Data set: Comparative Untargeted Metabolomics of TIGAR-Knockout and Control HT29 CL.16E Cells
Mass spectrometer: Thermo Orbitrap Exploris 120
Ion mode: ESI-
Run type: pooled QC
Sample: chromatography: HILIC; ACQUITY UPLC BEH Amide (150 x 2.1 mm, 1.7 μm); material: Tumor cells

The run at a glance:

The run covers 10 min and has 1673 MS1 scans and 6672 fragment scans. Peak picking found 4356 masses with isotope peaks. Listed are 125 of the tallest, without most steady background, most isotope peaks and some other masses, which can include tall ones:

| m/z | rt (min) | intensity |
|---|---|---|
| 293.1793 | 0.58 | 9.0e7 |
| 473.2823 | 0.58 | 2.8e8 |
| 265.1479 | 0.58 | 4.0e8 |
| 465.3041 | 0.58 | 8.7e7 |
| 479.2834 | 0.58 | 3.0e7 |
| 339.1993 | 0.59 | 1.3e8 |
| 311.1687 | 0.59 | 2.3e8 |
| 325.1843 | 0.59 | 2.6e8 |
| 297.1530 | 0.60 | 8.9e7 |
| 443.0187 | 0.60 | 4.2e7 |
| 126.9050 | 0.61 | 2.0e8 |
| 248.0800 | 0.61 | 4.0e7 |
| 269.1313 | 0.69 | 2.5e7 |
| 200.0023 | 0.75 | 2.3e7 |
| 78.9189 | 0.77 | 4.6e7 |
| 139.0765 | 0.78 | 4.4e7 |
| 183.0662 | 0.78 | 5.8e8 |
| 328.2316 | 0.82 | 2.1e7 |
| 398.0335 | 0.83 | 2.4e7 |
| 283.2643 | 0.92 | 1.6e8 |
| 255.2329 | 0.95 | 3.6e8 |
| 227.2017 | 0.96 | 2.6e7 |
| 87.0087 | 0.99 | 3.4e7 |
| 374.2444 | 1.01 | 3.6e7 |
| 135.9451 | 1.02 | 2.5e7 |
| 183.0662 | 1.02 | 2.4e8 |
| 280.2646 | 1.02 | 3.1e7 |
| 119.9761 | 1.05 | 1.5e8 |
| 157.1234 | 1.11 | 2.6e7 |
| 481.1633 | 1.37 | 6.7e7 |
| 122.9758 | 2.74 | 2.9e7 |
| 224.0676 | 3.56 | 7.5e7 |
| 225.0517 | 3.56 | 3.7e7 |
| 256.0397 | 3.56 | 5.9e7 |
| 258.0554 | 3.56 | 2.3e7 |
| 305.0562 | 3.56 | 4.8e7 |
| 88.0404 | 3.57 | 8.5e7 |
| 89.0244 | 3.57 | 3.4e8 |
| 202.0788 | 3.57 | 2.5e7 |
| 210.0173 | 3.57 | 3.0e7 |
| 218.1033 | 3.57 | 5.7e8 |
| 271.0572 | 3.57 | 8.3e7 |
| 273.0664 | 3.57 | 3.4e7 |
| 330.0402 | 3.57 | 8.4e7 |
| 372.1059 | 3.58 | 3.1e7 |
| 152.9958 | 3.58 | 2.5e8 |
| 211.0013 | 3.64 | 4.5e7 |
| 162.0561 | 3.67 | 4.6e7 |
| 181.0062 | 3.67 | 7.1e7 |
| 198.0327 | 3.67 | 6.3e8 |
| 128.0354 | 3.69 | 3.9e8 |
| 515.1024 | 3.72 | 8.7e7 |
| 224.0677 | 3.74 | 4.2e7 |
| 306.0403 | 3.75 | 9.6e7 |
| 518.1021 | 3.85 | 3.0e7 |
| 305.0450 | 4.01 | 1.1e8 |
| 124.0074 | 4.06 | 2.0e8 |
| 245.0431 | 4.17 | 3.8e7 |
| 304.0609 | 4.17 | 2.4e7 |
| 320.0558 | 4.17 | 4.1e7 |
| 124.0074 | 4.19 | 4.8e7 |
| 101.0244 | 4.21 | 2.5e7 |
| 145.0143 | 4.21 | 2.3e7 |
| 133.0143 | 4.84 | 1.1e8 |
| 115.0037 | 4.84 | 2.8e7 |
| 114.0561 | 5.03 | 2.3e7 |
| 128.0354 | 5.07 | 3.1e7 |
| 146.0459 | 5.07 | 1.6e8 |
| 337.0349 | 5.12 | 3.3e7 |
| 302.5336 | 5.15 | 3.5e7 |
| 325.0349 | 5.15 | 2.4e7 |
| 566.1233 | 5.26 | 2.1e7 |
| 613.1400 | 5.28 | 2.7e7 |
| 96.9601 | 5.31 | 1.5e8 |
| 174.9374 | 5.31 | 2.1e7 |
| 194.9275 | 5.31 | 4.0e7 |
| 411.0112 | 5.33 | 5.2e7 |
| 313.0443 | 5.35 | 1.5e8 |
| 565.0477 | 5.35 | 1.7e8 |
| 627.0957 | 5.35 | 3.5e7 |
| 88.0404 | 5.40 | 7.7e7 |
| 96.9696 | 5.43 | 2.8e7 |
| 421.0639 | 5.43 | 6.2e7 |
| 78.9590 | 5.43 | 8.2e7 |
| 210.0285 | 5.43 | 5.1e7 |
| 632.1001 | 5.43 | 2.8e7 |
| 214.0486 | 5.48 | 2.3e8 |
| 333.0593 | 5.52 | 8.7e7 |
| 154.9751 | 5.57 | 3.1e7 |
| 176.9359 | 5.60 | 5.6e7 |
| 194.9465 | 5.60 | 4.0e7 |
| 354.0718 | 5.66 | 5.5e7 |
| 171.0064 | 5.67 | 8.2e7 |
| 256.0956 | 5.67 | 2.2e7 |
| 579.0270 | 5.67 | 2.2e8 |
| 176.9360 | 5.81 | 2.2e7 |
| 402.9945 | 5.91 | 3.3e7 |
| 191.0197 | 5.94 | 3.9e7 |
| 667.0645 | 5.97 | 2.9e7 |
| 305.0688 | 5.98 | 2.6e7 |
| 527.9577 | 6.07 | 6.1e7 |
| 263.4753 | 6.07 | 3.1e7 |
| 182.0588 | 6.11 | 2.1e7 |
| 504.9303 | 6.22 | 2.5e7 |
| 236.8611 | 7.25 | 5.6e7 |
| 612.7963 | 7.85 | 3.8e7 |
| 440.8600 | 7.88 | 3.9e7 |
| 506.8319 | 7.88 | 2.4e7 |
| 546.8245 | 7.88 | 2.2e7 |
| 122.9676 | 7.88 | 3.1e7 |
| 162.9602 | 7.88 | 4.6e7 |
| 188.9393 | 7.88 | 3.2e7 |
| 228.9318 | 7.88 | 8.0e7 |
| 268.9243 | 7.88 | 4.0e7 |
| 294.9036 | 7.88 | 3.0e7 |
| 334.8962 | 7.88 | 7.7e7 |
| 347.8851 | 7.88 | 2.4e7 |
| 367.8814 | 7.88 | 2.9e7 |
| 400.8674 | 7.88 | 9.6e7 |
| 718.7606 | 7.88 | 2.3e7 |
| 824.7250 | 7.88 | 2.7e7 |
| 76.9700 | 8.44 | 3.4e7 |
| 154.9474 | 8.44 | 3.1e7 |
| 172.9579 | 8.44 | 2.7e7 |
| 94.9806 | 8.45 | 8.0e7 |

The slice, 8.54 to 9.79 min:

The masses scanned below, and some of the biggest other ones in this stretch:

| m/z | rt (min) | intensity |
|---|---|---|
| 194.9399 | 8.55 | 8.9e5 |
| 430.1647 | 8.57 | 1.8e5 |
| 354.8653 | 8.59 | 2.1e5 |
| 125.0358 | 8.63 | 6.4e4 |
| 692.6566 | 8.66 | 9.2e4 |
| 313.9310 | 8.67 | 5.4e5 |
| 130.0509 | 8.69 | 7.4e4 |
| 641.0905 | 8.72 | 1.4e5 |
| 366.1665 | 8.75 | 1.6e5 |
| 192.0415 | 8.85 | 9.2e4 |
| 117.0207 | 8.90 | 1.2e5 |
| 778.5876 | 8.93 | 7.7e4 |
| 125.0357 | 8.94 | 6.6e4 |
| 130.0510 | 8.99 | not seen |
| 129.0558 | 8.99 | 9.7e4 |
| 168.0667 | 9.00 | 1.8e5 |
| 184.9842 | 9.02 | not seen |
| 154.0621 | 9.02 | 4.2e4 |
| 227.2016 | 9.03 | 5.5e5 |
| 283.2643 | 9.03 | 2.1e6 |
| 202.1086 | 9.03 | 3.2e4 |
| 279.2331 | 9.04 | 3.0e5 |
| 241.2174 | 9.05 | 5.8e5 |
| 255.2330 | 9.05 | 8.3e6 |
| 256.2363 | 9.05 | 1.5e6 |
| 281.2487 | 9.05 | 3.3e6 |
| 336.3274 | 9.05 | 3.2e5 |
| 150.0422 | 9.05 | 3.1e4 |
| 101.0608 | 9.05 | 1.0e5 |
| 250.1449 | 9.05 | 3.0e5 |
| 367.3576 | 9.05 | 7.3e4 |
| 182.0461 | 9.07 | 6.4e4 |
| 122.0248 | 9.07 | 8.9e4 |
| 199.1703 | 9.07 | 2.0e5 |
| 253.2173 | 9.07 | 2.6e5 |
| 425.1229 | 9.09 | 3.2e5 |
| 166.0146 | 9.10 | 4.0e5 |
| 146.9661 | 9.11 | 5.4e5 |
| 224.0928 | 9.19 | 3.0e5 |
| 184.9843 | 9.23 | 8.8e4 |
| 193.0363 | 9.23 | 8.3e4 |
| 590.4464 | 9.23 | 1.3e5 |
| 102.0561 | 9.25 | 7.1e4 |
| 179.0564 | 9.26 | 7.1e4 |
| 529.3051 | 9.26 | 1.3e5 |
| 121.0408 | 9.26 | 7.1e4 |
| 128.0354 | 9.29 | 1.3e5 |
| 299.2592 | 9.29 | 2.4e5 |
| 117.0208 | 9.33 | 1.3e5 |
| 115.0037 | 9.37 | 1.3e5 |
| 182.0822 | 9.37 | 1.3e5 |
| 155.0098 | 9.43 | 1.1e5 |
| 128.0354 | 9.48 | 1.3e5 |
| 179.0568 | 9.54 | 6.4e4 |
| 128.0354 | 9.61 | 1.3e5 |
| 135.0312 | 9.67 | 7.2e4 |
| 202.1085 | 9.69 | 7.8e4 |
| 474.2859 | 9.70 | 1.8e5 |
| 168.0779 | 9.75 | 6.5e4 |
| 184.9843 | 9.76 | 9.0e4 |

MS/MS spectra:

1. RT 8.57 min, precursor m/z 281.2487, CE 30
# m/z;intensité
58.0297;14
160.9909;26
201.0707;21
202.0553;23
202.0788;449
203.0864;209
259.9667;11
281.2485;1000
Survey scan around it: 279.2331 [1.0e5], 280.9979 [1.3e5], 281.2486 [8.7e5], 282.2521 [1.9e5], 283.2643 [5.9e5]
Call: Composition C18H33O2-; not identified further.

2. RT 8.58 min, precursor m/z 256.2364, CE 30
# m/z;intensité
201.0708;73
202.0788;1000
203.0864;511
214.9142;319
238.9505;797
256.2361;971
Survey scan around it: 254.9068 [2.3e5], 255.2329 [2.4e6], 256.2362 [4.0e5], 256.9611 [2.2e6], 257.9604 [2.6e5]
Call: Best ion formula, uncertain: C16H31O2-. The selected precursor is its M+1 isotope peak. The spectrum may be mixed.

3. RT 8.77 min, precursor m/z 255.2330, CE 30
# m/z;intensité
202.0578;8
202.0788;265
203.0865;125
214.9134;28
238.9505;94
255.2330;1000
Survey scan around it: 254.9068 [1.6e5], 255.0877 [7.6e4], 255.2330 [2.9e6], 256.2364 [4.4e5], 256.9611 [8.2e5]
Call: Likely formula C16H32O2 ([M-H]-, ion C16H31O2-).

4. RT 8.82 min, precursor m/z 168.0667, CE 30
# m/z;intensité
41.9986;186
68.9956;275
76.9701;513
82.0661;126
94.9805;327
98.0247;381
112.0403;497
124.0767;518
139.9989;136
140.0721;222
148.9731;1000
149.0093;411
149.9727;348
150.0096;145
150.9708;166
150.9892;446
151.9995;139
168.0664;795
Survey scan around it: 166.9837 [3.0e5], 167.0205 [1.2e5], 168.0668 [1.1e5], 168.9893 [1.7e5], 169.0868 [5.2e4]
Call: Best ion formula, uncertain: C8H10NO3-. This scan alone may not settle the call.

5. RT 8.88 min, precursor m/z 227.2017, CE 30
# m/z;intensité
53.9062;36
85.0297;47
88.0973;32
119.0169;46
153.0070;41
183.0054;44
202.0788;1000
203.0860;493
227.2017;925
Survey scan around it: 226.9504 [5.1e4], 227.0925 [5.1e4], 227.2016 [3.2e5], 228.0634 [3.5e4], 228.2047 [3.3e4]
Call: Best ion formula, uncertain: C14H27O2-. Some main peaks are unassigned, so the spectrum may be mixed.

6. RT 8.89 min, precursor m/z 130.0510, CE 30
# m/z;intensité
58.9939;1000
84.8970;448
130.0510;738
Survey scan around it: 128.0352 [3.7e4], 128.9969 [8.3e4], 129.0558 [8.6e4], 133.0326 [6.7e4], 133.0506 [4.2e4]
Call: Composition C5H8NO3-; not identified further. This scan alone may not settle the call.

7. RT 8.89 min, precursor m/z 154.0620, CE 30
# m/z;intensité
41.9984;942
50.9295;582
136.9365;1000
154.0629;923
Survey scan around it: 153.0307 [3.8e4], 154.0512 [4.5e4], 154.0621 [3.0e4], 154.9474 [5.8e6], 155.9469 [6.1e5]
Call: Best ion formula, uncertain: C6H8N3O2-. The spectrum may be mixed.

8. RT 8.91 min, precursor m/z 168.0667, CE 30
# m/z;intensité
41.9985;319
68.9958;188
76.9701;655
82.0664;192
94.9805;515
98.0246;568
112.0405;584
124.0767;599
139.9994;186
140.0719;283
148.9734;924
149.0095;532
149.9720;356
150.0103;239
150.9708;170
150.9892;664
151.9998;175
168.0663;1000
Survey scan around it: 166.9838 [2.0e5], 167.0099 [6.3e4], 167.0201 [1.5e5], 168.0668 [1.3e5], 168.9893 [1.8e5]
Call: Best ion formula, uncertain: C8H10NO3-. This scan alone may not settle the call.

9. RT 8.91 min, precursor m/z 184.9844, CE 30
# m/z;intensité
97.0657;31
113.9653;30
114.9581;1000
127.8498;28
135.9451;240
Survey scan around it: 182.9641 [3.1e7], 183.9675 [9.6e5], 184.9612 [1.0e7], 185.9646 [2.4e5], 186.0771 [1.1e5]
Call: Reads as inorganic or metal-containing ion. Confidence 0.80.

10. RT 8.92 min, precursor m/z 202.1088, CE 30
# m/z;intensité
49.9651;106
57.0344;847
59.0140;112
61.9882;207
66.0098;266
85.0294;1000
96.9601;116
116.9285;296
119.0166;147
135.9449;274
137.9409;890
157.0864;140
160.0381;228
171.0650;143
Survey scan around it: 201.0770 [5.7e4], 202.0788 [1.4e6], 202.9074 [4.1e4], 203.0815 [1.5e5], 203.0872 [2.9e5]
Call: Composition C9H16NO4-; not identified further. This scan alone may not settle the call.

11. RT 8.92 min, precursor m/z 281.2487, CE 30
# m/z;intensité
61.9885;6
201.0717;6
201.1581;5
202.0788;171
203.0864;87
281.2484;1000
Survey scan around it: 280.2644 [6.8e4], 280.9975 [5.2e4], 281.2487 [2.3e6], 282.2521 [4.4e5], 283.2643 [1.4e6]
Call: Composition C18H33O2-; not identified further.

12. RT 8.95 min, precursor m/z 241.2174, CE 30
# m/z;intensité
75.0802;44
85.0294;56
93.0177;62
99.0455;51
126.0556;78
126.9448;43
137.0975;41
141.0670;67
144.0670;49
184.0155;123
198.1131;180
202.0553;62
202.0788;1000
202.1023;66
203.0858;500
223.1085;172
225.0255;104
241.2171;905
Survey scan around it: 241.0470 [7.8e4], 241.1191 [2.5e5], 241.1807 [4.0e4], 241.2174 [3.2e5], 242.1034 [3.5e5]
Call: Best ion formula, uncertain: C15H29O2-. Some main peaks are unassigned, so the spectrum may be mixed. The spectrum may be mixed.

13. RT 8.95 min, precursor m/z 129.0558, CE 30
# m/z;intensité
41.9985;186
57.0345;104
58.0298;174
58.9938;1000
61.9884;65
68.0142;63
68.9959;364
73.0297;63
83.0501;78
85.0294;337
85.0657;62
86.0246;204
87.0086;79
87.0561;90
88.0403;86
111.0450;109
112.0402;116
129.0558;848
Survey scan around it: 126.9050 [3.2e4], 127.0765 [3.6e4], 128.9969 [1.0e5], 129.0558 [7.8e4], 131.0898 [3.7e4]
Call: Composition C6H9O3-; not identified further. The spectrum may be mixed.

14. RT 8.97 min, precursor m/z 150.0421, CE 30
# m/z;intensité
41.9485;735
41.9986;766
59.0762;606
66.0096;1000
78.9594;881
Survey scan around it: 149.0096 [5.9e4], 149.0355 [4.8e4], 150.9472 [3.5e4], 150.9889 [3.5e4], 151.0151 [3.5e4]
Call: Likely formula C5H5N5O ([M-H]-, ion C5H4N5O-).

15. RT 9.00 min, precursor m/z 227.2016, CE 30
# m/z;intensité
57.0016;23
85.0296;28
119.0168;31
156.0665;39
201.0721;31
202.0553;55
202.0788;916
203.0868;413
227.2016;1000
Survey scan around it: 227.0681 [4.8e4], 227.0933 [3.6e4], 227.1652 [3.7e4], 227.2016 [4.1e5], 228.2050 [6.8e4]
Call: Composition C14H27O2-; not identified further. Some main peaks are unassigned, so the spectrum may be mixed.

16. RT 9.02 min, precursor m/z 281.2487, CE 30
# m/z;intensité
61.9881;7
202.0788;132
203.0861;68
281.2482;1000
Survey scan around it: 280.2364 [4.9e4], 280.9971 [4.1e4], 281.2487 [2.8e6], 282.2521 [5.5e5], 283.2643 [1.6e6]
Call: Best ion formula, uncertain: C18H33O2-.

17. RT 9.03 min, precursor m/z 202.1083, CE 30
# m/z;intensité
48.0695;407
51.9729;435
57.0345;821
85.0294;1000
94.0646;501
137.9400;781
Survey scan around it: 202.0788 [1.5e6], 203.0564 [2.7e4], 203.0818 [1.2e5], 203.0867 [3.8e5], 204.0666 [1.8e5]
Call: Composition C9H16NO4-; not identified further. The spectrum may be mixed.

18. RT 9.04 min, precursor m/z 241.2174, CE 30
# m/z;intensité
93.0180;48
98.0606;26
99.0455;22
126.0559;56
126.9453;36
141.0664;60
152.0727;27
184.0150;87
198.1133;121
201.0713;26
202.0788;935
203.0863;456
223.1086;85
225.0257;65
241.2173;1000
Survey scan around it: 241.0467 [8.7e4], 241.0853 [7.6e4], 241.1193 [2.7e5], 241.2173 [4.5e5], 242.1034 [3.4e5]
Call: Best ion formula, uncertain: C15H29O2-. Some main peaks are unassigned, so the spectrum may be mixed. The spectrum may be mixed.

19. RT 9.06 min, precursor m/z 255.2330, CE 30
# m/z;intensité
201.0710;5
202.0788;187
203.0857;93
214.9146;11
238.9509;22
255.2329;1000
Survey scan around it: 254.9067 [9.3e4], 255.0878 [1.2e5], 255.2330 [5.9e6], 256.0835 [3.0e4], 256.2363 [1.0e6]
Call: Likely formula C16H32O2 ([M-H]-, ion C16H31O2-).

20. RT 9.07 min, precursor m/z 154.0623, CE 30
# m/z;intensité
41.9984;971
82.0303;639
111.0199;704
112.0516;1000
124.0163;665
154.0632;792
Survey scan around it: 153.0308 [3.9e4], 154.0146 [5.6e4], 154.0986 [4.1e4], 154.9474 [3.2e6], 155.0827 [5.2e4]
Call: Composition C6H8N3O2-; not identified further. Confidence 0.98.
Peak formulas, by exact mass:
- 41.9984 = CNO- loss of C5H8N2O
- 82.0303 = C4H4NO- loss of C2H4N2O
- 111.0199 = C4H3N2O2- loss of C2H5N
- 112.0516 = C4H6N3O- loss of C2H2O
- 154.0632 = precursor

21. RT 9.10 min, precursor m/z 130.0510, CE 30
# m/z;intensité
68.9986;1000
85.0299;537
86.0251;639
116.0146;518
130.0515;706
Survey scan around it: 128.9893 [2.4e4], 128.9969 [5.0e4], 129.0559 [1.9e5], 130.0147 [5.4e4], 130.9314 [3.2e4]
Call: Composition C5H8NO3-; not identified further. Confidence 0.99.
Peak formulas, by exact mass:
- 68.9986 = C3HO2- loss of C2H7NO
- 85.0299 = C4H5O2- loss of CH3NO
- 86.0251 = C3H4NO2- loss of C2H4O
- 130.0515 = precursor

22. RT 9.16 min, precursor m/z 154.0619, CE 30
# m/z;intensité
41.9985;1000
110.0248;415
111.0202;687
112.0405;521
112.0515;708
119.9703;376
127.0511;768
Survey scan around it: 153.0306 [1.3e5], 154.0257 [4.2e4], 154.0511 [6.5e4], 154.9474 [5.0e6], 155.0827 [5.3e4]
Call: Composition C6H8N3O2-; not identified further. Confidence 0.98.
Peak formulas, by exact mass:
- 41.9985 = CNO- loss of C5H8N2O
- 110.0248 = C5H4NO2- loss of CH4N2
- 111.0202 = C4H3N2O2- loss of C2H5N
- 112.0405 = C5H6NO2- loss of CH2N2
- 112.0515 = C4H6N3O- loss of C2H2O
- 127.0511 = C5H7N2O2- loss of HCN

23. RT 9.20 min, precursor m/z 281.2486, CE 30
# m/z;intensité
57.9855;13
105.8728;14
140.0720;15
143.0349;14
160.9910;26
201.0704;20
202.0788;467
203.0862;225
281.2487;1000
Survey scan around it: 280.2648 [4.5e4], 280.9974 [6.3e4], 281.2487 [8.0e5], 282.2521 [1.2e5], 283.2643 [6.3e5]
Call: Composition C18H33O2-; not identified further.

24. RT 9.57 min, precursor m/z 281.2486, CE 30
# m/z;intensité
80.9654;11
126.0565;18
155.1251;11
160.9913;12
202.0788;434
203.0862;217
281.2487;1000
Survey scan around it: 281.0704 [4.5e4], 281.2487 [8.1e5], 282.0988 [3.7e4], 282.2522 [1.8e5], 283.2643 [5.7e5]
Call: Likely formula C18H34O2 ([M-H]-, ion C18H33O2-).

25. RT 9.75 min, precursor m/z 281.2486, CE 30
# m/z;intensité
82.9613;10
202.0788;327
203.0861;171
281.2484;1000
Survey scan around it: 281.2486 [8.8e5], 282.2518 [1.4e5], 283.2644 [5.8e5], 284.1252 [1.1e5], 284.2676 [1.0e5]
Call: Composition C18H33O2-; not identified further.

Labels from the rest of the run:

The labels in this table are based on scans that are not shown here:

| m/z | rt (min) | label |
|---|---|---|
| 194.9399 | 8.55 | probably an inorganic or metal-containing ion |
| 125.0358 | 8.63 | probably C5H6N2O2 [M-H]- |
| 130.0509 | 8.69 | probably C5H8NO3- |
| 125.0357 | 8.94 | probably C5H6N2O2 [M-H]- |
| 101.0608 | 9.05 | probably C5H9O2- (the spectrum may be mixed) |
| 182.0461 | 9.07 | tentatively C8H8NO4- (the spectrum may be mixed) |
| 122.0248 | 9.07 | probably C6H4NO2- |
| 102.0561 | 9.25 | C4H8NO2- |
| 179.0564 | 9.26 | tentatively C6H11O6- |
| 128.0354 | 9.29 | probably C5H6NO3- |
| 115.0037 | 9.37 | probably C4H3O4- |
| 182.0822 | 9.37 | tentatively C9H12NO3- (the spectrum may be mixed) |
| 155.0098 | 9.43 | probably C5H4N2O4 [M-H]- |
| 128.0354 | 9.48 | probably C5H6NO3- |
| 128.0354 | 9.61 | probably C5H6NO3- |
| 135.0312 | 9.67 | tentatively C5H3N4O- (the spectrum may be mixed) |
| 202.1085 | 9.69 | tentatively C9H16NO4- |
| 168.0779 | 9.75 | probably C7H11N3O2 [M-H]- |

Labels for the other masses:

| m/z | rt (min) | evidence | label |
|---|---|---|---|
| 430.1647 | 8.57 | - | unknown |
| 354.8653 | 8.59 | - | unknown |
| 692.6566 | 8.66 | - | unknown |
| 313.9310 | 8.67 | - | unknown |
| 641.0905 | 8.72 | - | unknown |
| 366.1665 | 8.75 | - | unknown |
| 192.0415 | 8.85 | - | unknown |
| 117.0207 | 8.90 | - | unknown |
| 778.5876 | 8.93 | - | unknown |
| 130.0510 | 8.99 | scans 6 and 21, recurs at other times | probably C5H8NO3- (not in the survey scan, so doubtful) (perhaps background, or a peak's tail) |
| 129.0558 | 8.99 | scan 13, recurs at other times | probably C6H9O3- (the spectrum may be mixed) (perhaps background, or a peak's tail) |
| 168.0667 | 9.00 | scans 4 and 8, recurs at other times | tentatively C8H10NO3- (perhaps background, or a peak's tail) |
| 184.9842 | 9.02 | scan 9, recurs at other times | probably an inorganic or metal-containing ion (not in the survey scan, so doubtful) (perhaps background, or a peak's tail) |
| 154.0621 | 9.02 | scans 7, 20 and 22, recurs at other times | tentatively C6H8N3O2- (the spectrum may be mixed) (perhaps background, or a peak's tail) |
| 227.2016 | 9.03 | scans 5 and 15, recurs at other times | tentatively C14H27O2- (the spectrum may be mixed) (perhaps background, or a peak's tail) |
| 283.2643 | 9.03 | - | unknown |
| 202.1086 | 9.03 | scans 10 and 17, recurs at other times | probably C9H16NO4- (perhaps background, or a peak's tail) |
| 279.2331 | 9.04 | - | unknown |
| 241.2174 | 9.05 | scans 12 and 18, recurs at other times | tentatively C15H29O2- (the spectrum may be mixed) (perhaps background, or a peak's tail) |
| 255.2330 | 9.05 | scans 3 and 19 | probably C16H32O2 [M-H]- |
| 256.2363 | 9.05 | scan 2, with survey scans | probably an isotope peak of 255.2330 |
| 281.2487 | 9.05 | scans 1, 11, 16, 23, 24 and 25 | probably C18H34O2 [M-H]- |
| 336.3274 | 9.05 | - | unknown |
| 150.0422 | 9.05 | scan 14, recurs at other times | probably C5H5N5O [M-H]- (perhaps background, or a peak's tail) |
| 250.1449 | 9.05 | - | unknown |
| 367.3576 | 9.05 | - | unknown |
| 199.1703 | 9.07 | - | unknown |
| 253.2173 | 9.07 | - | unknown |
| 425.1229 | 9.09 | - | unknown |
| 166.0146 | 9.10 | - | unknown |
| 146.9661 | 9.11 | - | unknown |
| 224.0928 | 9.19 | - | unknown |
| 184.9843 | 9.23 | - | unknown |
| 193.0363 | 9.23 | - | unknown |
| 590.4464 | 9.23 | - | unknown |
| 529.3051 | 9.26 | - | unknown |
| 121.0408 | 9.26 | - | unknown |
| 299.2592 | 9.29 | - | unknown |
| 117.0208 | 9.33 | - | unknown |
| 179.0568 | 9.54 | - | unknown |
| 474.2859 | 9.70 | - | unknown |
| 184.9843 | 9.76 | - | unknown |